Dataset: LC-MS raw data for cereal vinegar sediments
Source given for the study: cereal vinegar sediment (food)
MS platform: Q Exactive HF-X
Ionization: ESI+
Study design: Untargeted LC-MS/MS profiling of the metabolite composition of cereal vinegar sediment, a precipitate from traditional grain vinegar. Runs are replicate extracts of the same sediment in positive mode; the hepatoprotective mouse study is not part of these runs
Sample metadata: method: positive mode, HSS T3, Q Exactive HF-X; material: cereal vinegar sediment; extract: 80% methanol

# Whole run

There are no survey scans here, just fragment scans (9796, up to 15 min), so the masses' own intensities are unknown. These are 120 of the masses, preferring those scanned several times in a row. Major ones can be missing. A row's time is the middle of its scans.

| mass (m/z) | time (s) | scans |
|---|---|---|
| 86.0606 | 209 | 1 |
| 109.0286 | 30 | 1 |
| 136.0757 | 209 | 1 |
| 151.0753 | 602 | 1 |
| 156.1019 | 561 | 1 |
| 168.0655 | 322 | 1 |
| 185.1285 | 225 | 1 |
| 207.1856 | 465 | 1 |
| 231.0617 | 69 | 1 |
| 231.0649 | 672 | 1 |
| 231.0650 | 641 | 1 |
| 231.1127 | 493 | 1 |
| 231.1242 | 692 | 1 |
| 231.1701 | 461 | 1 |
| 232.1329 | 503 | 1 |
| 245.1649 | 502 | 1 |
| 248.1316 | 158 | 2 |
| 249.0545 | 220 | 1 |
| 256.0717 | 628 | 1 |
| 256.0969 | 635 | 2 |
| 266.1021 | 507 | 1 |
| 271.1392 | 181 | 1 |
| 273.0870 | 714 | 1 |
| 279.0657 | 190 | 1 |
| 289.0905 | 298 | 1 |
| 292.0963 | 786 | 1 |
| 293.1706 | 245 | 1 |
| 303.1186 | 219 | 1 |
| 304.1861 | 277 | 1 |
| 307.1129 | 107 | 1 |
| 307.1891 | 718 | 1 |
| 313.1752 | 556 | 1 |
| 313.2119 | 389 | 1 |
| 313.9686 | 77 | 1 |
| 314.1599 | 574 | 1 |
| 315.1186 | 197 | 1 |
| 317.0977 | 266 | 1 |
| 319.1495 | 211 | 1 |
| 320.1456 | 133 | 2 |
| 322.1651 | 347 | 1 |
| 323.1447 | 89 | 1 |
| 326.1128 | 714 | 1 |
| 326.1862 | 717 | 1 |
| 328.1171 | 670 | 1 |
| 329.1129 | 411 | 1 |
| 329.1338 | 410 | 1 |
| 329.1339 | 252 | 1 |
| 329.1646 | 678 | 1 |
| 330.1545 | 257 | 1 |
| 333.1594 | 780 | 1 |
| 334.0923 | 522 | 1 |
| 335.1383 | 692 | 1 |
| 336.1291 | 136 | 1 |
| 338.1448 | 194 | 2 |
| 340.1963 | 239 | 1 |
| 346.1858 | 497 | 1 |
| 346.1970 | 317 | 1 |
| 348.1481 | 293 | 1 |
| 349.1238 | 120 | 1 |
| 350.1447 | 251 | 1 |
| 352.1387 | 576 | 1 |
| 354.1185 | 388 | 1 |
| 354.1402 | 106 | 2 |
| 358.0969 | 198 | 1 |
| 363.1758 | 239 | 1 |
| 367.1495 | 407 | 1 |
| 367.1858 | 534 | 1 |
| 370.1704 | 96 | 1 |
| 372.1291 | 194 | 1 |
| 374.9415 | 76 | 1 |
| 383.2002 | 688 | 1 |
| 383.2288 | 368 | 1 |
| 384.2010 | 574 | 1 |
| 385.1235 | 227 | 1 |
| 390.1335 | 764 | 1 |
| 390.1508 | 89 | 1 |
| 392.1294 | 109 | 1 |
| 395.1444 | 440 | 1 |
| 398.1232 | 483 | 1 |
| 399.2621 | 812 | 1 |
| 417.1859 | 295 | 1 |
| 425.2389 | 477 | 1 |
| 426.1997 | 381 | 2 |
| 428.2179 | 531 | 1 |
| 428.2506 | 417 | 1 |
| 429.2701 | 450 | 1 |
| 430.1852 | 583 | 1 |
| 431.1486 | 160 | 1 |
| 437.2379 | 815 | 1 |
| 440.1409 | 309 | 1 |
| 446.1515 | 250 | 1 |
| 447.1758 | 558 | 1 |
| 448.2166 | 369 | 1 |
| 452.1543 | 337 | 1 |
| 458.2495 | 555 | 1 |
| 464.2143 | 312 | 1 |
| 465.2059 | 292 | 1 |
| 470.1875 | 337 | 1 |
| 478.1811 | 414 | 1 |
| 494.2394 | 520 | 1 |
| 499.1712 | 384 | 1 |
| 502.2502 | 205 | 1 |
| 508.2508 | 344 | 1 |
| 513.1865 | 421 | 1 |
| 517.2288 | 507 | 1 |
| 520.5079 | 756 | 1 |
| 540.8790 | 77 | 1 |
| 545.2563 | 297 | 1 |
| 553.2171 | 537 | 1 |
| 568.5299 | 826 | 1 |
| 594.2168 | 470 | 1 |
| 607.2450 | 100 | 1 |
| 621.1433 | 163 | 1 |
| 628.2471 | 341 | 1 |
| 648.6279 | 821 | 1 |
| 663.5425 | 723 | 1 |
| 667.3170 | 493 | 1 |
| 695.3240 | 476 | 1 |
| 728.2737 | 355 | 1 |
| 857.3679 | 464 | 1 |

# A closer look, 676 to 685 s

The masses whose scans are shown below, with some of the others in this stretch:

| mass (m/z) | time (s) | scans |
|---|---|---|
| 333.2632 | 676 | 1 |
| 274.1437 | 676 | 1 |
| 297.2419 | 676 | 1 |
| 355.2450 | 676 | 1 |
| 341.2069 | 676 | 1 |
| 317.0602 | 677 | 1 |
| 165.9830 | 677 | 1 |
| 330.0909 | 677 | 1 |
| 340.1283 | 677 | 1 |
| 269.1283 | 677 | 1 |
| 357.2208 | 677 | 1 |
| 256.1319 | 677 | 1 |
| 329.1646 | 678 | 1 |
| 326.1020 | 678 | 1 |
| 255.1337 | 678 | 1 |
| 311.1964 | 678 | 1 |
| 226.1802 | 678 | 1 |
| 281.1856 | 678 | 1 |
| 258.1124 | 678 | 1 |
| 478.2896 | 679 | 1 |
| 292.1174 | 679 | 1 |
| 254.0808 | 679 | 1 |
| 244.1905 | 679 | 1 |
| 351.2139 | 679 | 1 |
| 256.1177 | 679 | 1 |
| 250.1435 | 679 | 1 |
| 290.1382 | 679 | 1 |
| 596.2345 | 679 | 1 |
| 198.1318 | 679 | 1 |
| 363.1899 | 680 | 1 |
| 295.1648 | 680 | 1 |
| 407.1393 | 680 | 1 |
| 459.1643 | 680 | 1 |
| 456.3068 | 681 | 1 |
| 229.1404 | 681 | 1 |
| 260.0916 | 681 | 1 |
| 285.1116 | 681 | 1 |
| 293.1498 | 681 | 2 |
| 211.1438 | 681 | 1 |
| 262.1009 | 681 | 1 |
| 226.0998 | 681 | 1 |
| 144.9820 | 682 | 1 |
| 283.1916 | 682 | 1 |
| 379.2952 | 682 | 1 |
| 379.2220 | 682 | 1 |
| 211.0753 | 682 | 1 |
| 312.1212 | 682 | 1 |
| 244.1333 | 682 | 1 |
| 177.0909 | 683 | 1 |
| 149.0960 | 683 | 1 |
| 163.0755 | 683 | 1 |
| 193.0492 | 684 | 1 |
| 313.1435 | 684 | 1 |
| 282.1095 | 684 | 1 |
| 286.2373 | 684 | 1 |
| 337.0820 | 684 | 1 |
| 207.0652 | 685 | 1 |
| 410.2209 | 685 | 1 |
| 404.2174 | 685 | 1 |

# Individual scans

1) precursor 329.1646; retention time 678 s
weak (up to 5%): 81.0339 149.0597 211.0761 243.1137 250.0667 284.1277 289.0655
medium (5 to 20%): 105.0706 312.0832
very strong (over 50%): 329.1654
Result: Fragments with one fitting formula: 105.0706 C8H9+, 81.0339 C5H5O+.

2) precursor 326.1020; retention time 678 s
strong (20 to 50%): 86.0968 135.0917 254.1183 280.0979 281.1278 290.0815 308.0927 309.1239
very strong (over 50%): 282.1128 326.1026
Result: Tentative composition C18H16NO5+.
Candidates, with the chance of each:
- CC1C(=O)CC(c2ccco2)N2C(=O)C3C(C(=O)O)C4C=CC3(O4)C12 as [M+H-H2O]+: 4%
- Salinaphthoquinone B, Cc1cc(C)c(=O)oc1-c1c(O)c(C)cc2c1C(=O)C=C(N)C2=O as [M+H]+: 4%
- Salinaphthoquinone C, Cc1cc(C)c(=O)oc1-c1c(O)c(C)cc2c1C(=O)C(N)=CC2=O as [M+H]+: 3%
- not listed: 89%
Peak assignments:
- 254.1183 C16H16NO2+ (loss of C2O3)
- 280.0979 C17H14NO3+ (loss of CH2O2)
- 282.1128 C17H16NO3+ (loss of CO2)
- 290.0815 C18H12NO3+ (loss of 2 H2O)
- 308.0927 C18H14NO4+ (loss of H2O)
- 326.1026 C18H16NO5+ (precursor)

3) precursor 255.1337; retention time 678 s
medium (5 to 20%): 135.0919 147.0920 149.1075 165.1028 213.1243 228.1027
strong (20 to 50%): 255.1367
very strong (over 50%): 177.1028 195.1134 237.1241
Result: C12H19N2O4+; most likely C12H18N2O4 as [M+H]+. No structure assigned.
Peak assignments:
- 135.0919 C8H11N2+ (loss of C4H8O4)
- 147.0920 C9H11N2+ (loss of C3H8O4)
- 149.1075 C9H13N2+ (loss of C3H6O4)
- 165.1028 C9H13N2O+ (loss of C3H6O3)
- 177.1028 C10H13N2O+ (loss of C2H6O3)
- 195.1134 C10H15N2O2+ (loss of C2H4O2)
- 213.1243 C10H17N2O3+ (loss of C2H2O)
- 237.1241 C12H17N2O3+ (loss of H2O)
- 255.1367 C12H19N2O4+ (precursor)

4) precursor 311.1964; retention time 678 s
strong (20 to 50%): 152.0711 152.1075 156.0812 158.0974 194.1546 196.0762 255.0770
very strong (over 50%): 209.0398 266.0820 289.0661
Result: Tentative composition C16H27N2O4+. Some main peaks are unassigned, so the spectrum may be mixed.

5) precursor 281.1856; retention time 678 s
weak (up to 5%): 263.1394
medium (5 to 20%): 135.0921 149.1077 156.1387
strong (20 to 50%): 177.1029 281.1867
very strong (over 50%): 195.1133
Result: Composition C15H25N2O3+; not identified further.
Peak assignments:
- 135.0921 C8H11N2+ (loss of C7H14O3)
- 149.1077 C9H13N2+ (loss of C6H12O3)
- 156.1387 C9H18NO+ (loss of C6H7NO2)
- 177.1029 C10H13N2O+ (loss of C5H12O2)
- 195.1133 C10H15N2O2+ (loss of C5H10O)
- 281.1867 C15H25N2O3+ (precursor)

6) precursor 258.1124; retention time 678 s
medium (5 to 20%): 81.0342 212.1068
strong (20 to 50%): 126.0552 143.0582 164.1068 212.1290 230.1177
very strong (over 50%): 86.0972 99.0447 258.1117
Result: Losses from the precursor: CO to 230.1177. Ranked ion formulas (unconfirmed): C15H16NO3+ 0.94. The first would be C15H15NO3 as [M+H]+. Under C15H16NO3+: fragment formulas: 230.1177 C14H16NO2+, 126.0552 C6H8NO2+, 99.0447 C5H7O2+, 81.0342 C5H5O+.

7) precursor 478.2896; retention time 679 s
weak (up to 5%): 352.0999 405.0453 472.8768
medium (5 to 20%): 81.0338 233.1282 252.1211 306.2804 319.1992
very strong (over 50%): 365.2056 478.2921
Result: C23H41N3NaO6+; most likely C23H41N3O6 as [M+Na]+. No structure assigned.
Peak assignments:
- 81.0338 C5H5O+
- 306.2804 C20H36NO+ (loss of C3H5N2NaO5)
- 365.2056 C17H30N2NaO5+ (loss of C6H11NO)
- 478.2921 C23H41N3NaO6+ (precursor)

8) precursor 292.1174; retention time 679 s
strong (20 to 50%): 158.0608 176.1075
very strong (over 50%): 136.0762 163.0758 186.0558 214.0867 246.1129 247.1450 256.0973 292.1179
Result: Composition C15H18NO5+; not identified further.
Peak assignments:
- 136.0762 C8H10NO+ (loss of C7H8O4)
- 158.0608 C10H8NO+ (loss of C5H10O4)
- 163.0758 C10H11O2+ (loss of C5H7NO3)
- 176.1075 C11H14NO+ (loss of C4H4O4)
- 186.0558 C11H8NO2+ (loss of C4H10O3)
- 214.0867 C13H12NO2+ (loss of C2H6O3)
- 246.1129 C14H16NO3+ (loss of CH2O2)
- 256.0973 C15H14NO3+ (loss of 2 H2O)
- 292.1179 C15H18NO5+ (precursor)

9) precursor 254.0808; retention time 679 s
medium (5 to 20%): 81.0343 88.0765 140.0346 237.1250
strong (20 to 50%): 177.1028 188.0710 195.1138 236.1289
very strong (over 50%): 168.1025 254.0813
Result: Fragments with one fitting formula: 140.0346 C6H6NO3+, 88.0765 C4H10NO+, 81.0343 C5H5O+.

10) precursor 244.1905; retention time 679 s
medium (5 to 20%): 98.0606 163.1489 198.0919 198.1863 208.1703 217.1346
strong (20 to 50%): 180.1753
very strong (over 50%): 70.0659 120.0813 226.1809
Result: C13H26NO3+; most likely C13H25NO3 as [M+H]+. No structure assigned.
Peak assignments:
- 70.0659 C4H8N+ (loss of C9H18O3)
- 98.0606 C5H8NO+ (loss of C8H18O2)
- 120.0813 C8H10N+
- 163.1489 C12H19+
- 180.1753 C12H22N+ (loss of CH2O2 + H2O)
- 198.1863 C12H24NO+ (loss of CH2O2)
- 208.1703 C13H22NO+ (loss of 2 H2O)
- 226.1809 C13H24NO2+ (loss of H2O)

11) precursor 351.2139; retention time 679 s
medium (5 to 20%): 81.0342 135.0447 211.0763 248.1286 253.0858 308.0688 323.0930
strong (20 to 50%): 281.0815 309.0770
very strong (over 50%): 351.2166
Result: Tentative composition C18H32NaO5+. This ion alone may not settle the call.

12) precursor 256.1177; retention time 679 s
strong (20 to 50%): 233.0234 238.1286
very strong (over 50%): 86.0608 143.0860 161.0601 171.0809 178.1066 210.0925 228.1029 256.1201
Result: Tentative composition C12H18NO5+. This ion alone may not settle the call.

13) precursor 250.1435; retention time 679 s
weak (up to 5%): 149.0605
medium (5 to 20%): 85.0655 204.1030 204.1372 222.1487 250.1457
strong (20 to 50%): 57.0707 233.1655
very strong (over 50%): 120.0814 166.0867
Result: Composition C14H20NO3+; not identified further.
Peak assignments:
- 57.0707 C4H9+ (loss of C10H11NO3)
- 85.0655 C5H9O+ (loss of C9H11NO2)
- 120.0814 C8H10N+ (loss of C6H10O3)
- 149.0605 C9H9O2+ (loss of C5H11NO)
- 166.0867 C9H12NO2+ (loss of C5H8O)
- 204.1030 C12H14NO2+ (loss of C2H6O)
- 250.1457 C14H20NO3+ (precursor)

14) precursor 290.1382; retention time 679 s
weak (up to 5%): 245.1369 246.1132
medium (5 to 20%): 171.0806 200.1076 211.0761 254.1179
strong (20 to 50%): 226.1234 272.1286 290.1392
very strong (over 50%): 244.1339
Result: C16H20NO4+; most likely C16H19NO4 as [M+H]+. No structure assigned.
Peak assignments:
- 171.0806 C12H11O+ (loss of C4H9NO3)
- 200.1076 C13H14NO+ (loss of C3H6O3)
- 211.0761 C14H11O2+
- 226.1234 C15H16NO+ (loss of CH2O2 + H2O)
- 244.1339 C15H18NO2+ (loss of CH2O2)
- 246.1132 C14H16NO3+ (loss of C2H4O)
- 254.1179 C16H16NO2+ (loss of 2 H2O)
- 272.1286 C16H18NO3+ (loss of H2O)
- 290.1392 C16H20NO4+ (precursor)

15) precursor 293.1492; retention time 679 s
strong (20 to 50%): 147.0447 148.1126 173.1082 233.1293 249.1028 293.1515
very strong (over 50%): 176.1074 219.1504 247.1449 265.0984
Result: C15H21N2O4+; most likely C15H20N2O4 as [M+H]+. No structure assigned.
Peak assignments:
- 147.0447 C9H7O2+ (loss of C6H14N2O2)
- 148.1126 C10H14N+ (loss of C5H7NO4)
- 173.1082 C11H13N2+ (loss of C4H8O4)
- 176.1074 C11H14NO+ (loss of C4H7NO3)
- 219.1504 C13H19N2O+ (loss of C2H2O3)
- 233.1293 C13H17N2O2+ (loss of C2H4O2)
- 247.1449 C14H19N2O2+ (loss of CH2O2)
- 293.1515 C15H21N2O4+ (precursor)

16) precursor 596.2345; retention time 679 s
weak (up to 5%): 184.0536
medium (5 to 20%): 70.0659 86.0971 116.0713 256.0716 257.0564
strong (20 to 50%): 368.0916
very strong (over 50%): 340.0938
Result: Fragments with one fitting formula: 116.0713 C5H10NO2+, 86.0971 C5H12N+, 70.0659 C4H8N+.

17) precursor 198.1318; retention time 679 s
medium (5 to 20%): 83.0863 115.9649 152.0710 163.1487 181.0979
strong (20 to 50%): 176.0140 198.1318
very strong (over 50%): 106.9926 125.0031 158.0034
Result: Fragments with one fitting formula: 83.0863 C6H11+.

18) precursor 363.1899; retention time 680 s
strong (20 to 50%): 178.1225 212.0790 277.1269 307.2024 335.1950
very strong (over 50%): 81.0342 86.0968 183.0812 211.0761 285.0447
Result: Fragments with one fitting formula: 86.0968 C5H12N+, 81.0342 C5H5O+. Often a marker: 86.0968 (leucine or isoleucine immonium); isomers are possible.

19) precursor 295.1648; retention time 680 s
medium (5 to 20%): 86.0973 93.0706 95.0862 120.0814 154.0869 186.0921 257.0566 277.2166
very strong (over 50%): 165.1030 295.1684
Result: Fragments with one fitting formula: 165.1030 C9H13N2O+, 154.0869 C8H12NO2+, 120.0814 C8H10N+, 95.0862 C7H11+, 93.0706 C7H9+, 86.0973 C5H12N+. Often a marker: 120.0814 (phenylalanine immonium); isomers are possible.

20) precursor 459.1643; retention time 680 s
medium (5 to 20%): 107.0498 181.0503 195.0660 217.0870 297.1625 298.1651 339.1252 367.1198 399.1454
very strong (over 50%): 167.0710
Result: Fragments with one fitting formula: 107.0498 C7H7O+.

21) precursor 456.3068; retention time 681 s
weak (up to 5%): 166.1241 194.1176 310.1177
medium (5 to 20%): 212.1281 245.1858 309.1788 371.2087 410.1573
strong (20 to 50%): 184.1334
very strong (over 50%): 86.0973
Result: Elutes with scan 7, and the two masses fit one molecule, C23H41N3O6, as [M+Na]+ there and [M+H]+ here. So this ion is probably C23H42N3O6+.
Peak assignments:
- 86.0973 C5H12N+
- 166.1241 C10H16NO+
- 184.1334 C10H18NO2+
- 194.1176 C11H16NO2+
- 212.1281 C11H18NO3+

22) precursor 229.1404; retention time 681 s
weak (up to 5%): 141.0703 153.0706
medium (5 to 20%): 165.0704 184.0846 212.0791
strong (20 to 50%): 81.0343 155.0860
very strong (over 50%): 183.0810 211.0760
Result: Unknown.

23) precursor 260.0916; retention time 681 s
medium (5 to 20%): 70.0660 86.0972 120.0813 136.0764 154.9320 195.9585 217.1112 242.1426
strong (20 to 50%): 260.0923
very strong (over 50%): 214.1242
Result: Tentative composition C14H14NO4+.

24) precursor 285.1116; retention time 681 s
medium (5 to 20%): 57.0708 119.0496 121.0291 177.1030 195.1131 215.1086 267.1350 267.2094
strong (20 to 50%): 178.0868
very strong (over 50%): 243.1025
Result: C17H17O4+; most likely C17H16O4 as [M+H]+. No structure assigned.
Peak assignments:
- 57.0708 C4H9+
- 119.0496 C8H7O+ (loss of C9H10O3)
- 121.0291 C7H5O2+ (loss of C10H12O2)
- 243.1025 C15H15O3+ (loss of C2H2O)

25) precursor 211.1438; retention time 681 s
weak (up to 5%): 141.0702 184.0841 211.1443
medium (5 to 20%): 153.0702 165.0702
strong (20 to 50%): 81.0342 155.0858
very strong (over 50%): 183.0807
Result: C11H19N2O2+; most likely C11H18N2O2 as [M+H]+. No structure assigned. Some main peaks are unassigned, so the spectrum may be mixed.

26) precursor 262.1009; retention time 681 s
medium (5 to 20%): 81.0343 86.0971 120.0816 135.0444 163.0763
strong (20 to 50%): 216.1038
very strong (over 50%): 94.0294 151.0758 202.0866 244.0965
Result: Fragments with one fitting formula: 120.0816 C8H10N+, 94.0294 C5H4NO+, 81.0343 C5H5O+.

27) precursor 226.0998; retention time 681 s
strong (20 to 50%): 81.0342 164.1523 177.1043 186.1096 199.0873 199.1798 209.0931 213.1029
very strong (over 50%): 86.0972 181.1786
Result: Fragments with one fitting formula: 86.0972 C5H12N+, 81.0342 C5H5O+. Often a marker: 86.0972 (leucine or isoleucine immonium); isomers are possible.

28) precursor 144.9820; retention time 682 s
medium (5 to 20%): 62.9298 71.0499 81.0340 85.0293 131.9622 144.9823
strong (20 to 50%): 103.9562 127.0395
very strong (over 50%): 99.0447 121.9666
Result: Reads as inorganic or metal-containing ion. This scan alone may not settle the call.

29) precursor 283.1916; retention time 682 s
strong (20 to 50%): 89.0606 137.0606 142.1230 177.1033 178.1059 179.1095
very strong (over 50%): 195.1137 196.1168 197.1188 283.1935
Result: Fragments with one fitting formula: 137.0606 C8H9O2+, 89.0606 C4H9O2+. Often a marker: 89.0606 (polyethylene glycol unit); isomers are possible.

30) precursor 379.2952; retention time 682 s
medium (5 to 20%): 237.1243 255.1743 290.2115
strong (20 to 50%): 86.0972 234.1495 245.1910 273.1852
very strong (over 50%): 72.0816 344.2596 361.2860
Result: C22H39N2O3+; most likely C22H38N2O3 as [M+H]+. No structure assigned.
Peak assignments:
- 72.0816 C4H10N+
- 86.0972 C5H12N+
- 234.1495 C14H20NO2+ (loss of C8H19NO)
- 237.1243 C12H17N2O3+ (loss of C10H22)
- 245.1910 C17H25O+ (loss of C5H14N2O2)
- 344.2596 C22H34NO2+ (loss of H2O + NH3)
- 361.2860 C22H37N2O2+ (loss of H2O)

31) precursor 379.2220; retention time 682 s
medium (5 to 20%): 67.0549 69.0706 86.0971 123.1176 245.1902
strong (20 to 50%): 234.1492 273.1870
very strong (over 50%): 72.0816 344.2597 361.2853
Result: Fragments with one fitting formula: 123.1176 C9H15+, 86.0971 C5H12N+, 72.0816 C4H10N+, 69.0706 C5H9+, 67.0549 C5H7+. Often a marker: 86.0971 (leucine or isoleucine immonium); isomers are possible.

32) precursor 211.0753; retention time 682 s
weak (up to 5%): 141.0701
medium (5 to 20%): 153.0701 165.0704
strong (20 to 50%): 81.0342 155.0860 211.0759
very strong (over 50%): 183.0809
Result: Composition C14H11O2+; not identified further.
Peak assignments:
- 81.0342 C5H5O+ (loss of C9H6O)
- 153.0701 C12H9+ (loss of C2H2O2)
- 155.0860 C12H11+ (loss of C2O2)
- 165.0704 C13H9+ (loss of CH2O2)
- 183.0809 C13H11O+ (loss of CO)
- 211.0759 C14H11O2+ (precursor)

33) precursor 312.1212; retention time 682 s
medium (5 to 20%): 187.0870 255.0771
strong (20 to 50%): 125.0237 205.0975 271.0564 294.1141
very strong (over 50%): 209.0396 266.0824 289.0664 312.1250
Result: Fragments with one fitting formula: 125.0237 C6H5O3+.

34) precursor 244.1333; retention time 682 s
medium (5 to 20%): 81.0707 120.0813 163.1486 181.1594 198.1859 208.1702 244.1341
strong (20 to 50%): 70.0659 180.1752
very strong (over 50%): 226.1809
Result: Tentative composition C15H18NO2+. This ion alone may not settle the call. Some main peaks are unassigned, so the spectrum may be mixed.

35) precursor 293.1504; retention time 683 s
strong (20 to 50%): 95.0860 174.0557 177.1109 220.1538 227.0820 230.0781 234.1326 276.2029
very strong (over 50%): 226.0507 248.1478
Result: Composition C15H21N2O4+; not identified further. This scan alone may not settle the call.

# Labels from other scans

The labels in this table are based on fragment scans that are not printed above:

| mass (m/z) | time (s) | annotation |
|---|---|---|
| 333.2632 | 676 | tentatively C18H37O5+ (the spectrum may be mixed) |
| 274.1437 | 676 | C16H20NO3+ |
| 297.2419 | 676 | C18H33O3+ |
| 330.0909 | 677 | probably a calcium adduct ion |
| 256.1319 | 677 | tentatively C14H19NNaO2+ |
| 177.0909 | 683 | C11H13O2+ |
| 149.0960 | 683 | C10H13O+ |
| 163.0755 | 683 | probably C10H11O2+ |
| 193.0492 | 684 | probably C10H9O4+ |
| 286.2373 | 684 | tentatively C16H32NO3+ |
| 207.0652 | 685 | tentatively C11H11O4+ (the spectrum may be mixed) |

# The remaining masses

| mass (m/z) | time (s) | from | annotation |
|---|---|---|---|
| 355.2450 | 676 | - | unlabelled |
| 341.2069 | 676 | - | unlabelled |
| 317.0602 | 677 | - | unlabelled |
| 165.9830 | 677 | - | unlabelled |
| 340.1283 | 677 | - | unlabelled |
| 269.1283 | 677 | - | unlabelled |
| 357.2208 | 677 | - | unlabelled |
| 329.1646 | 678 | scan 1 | unlabelled |
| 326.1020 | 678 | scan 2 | tentatively C18H16NO5+ |
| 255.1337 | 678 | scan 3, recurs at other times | probably C12H18N2O4 [M+H]+ (perhaps background, or a peak's tail) |
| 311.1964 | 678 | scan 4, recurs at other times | tentatively C16H27N2O4+ (the spectrum may be mixed) (perhaps background, or a peak's tail) |
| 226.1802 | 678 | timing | probably [M+H-H2O]+ of the molecule that gives 244.1905 (C13H25NO3) |
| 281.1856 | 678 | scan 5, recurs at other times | C15H25N2O3+ (perhaps background, or a peak's tail) |
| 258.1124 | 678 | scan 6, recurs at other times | unlabelled (perhaps background, or a peak's tail) |
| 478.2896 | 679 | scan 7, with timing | probably [M+Na]+ of the molecule that gives 456.3068 (C23H41N3O6) |
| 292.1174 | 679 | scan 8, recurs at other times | C15H18NO5+ (perhaps background, or a peak's tail) |
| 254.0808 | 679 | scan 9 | unlabelled |
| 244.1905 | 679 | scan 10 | probably C13H25NO3 [M+H]+ |
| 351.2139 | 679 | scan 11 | tentatively C18H32NaO5+ |
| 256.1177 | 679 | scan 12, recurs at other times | tentatively C12H18NO5+ (perhaps background, or a peak's tail) |
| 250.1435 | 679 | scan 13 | C14H20NO3+ |
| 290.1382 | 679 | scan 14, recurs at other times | probably C16H19NO4 [M+H]+ (perhaps background, or a peak's tail) |
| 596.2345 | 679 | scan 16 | unlabelled |
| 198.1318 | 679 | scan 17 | unlabelled |
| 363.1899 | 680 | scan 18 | unlabelled |
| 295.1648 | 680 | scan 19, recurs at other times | unlabelled (perhaps background, or a peak's tail) |
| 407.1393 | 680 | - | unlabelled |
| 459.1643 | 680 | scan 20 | unlabelled |
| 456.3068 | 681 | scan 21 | probably C23H41N3O6 [M+H]+ |
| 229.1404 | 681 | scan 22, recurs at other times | unlabelled (perhaps background, or a peak's tail) |
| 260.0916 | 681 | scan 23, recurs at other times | tentatively C14H14NO4+ (perhaps background, or a peak's tail) |
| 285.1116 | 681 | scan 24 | probably C17H16O4 [M+H]+ |
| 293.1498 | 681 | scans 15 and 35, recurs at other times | probably C15H20N2O4 [M+H]+ (perhaps background, or a peak's tail) |
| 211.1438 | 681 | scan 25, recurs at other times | probably C11H18N2O2 [M+H]+ (the spectrum may be mixed) (perhaps background, or a peak's tail) |
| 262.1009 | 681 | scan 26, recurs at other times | unlabelled (perhaps background, or a peak's tail) |
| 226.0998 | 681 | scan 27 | unlabelled |
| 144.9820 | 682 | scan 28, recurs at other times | probably an inorganic or metal-containing ion (perhaps background, or a peak's tail) |
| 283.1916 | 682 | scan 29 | unlabelled |
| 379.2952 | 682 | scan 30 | probably C22H38N2O3 [M+H]+ |
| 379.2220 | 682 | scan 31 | unlabelled |
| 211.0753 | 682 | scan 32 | C14H11O2+ |
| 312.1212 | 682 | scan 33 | unlabelled |
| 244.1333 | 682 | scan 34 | tentatively C15H18NO2+ (the spectrum may be mixed) |
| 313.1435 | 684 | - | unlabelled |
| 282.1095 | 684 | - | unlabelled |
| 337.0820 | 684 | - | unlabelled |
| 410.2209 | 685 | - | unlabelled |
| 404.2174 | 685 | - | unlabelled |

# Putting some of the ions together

- At 679 s, 2 masses probably come from one molecule, C13H25NO3: 244.1905 [M+H]+ and 226.1802 [M+H-H2O]+.
- At 681 s, 2 masses probably come from one molecule, C23H41N3O6: 456.3068 [M+H]+ and 478.2896 [M+Na]+.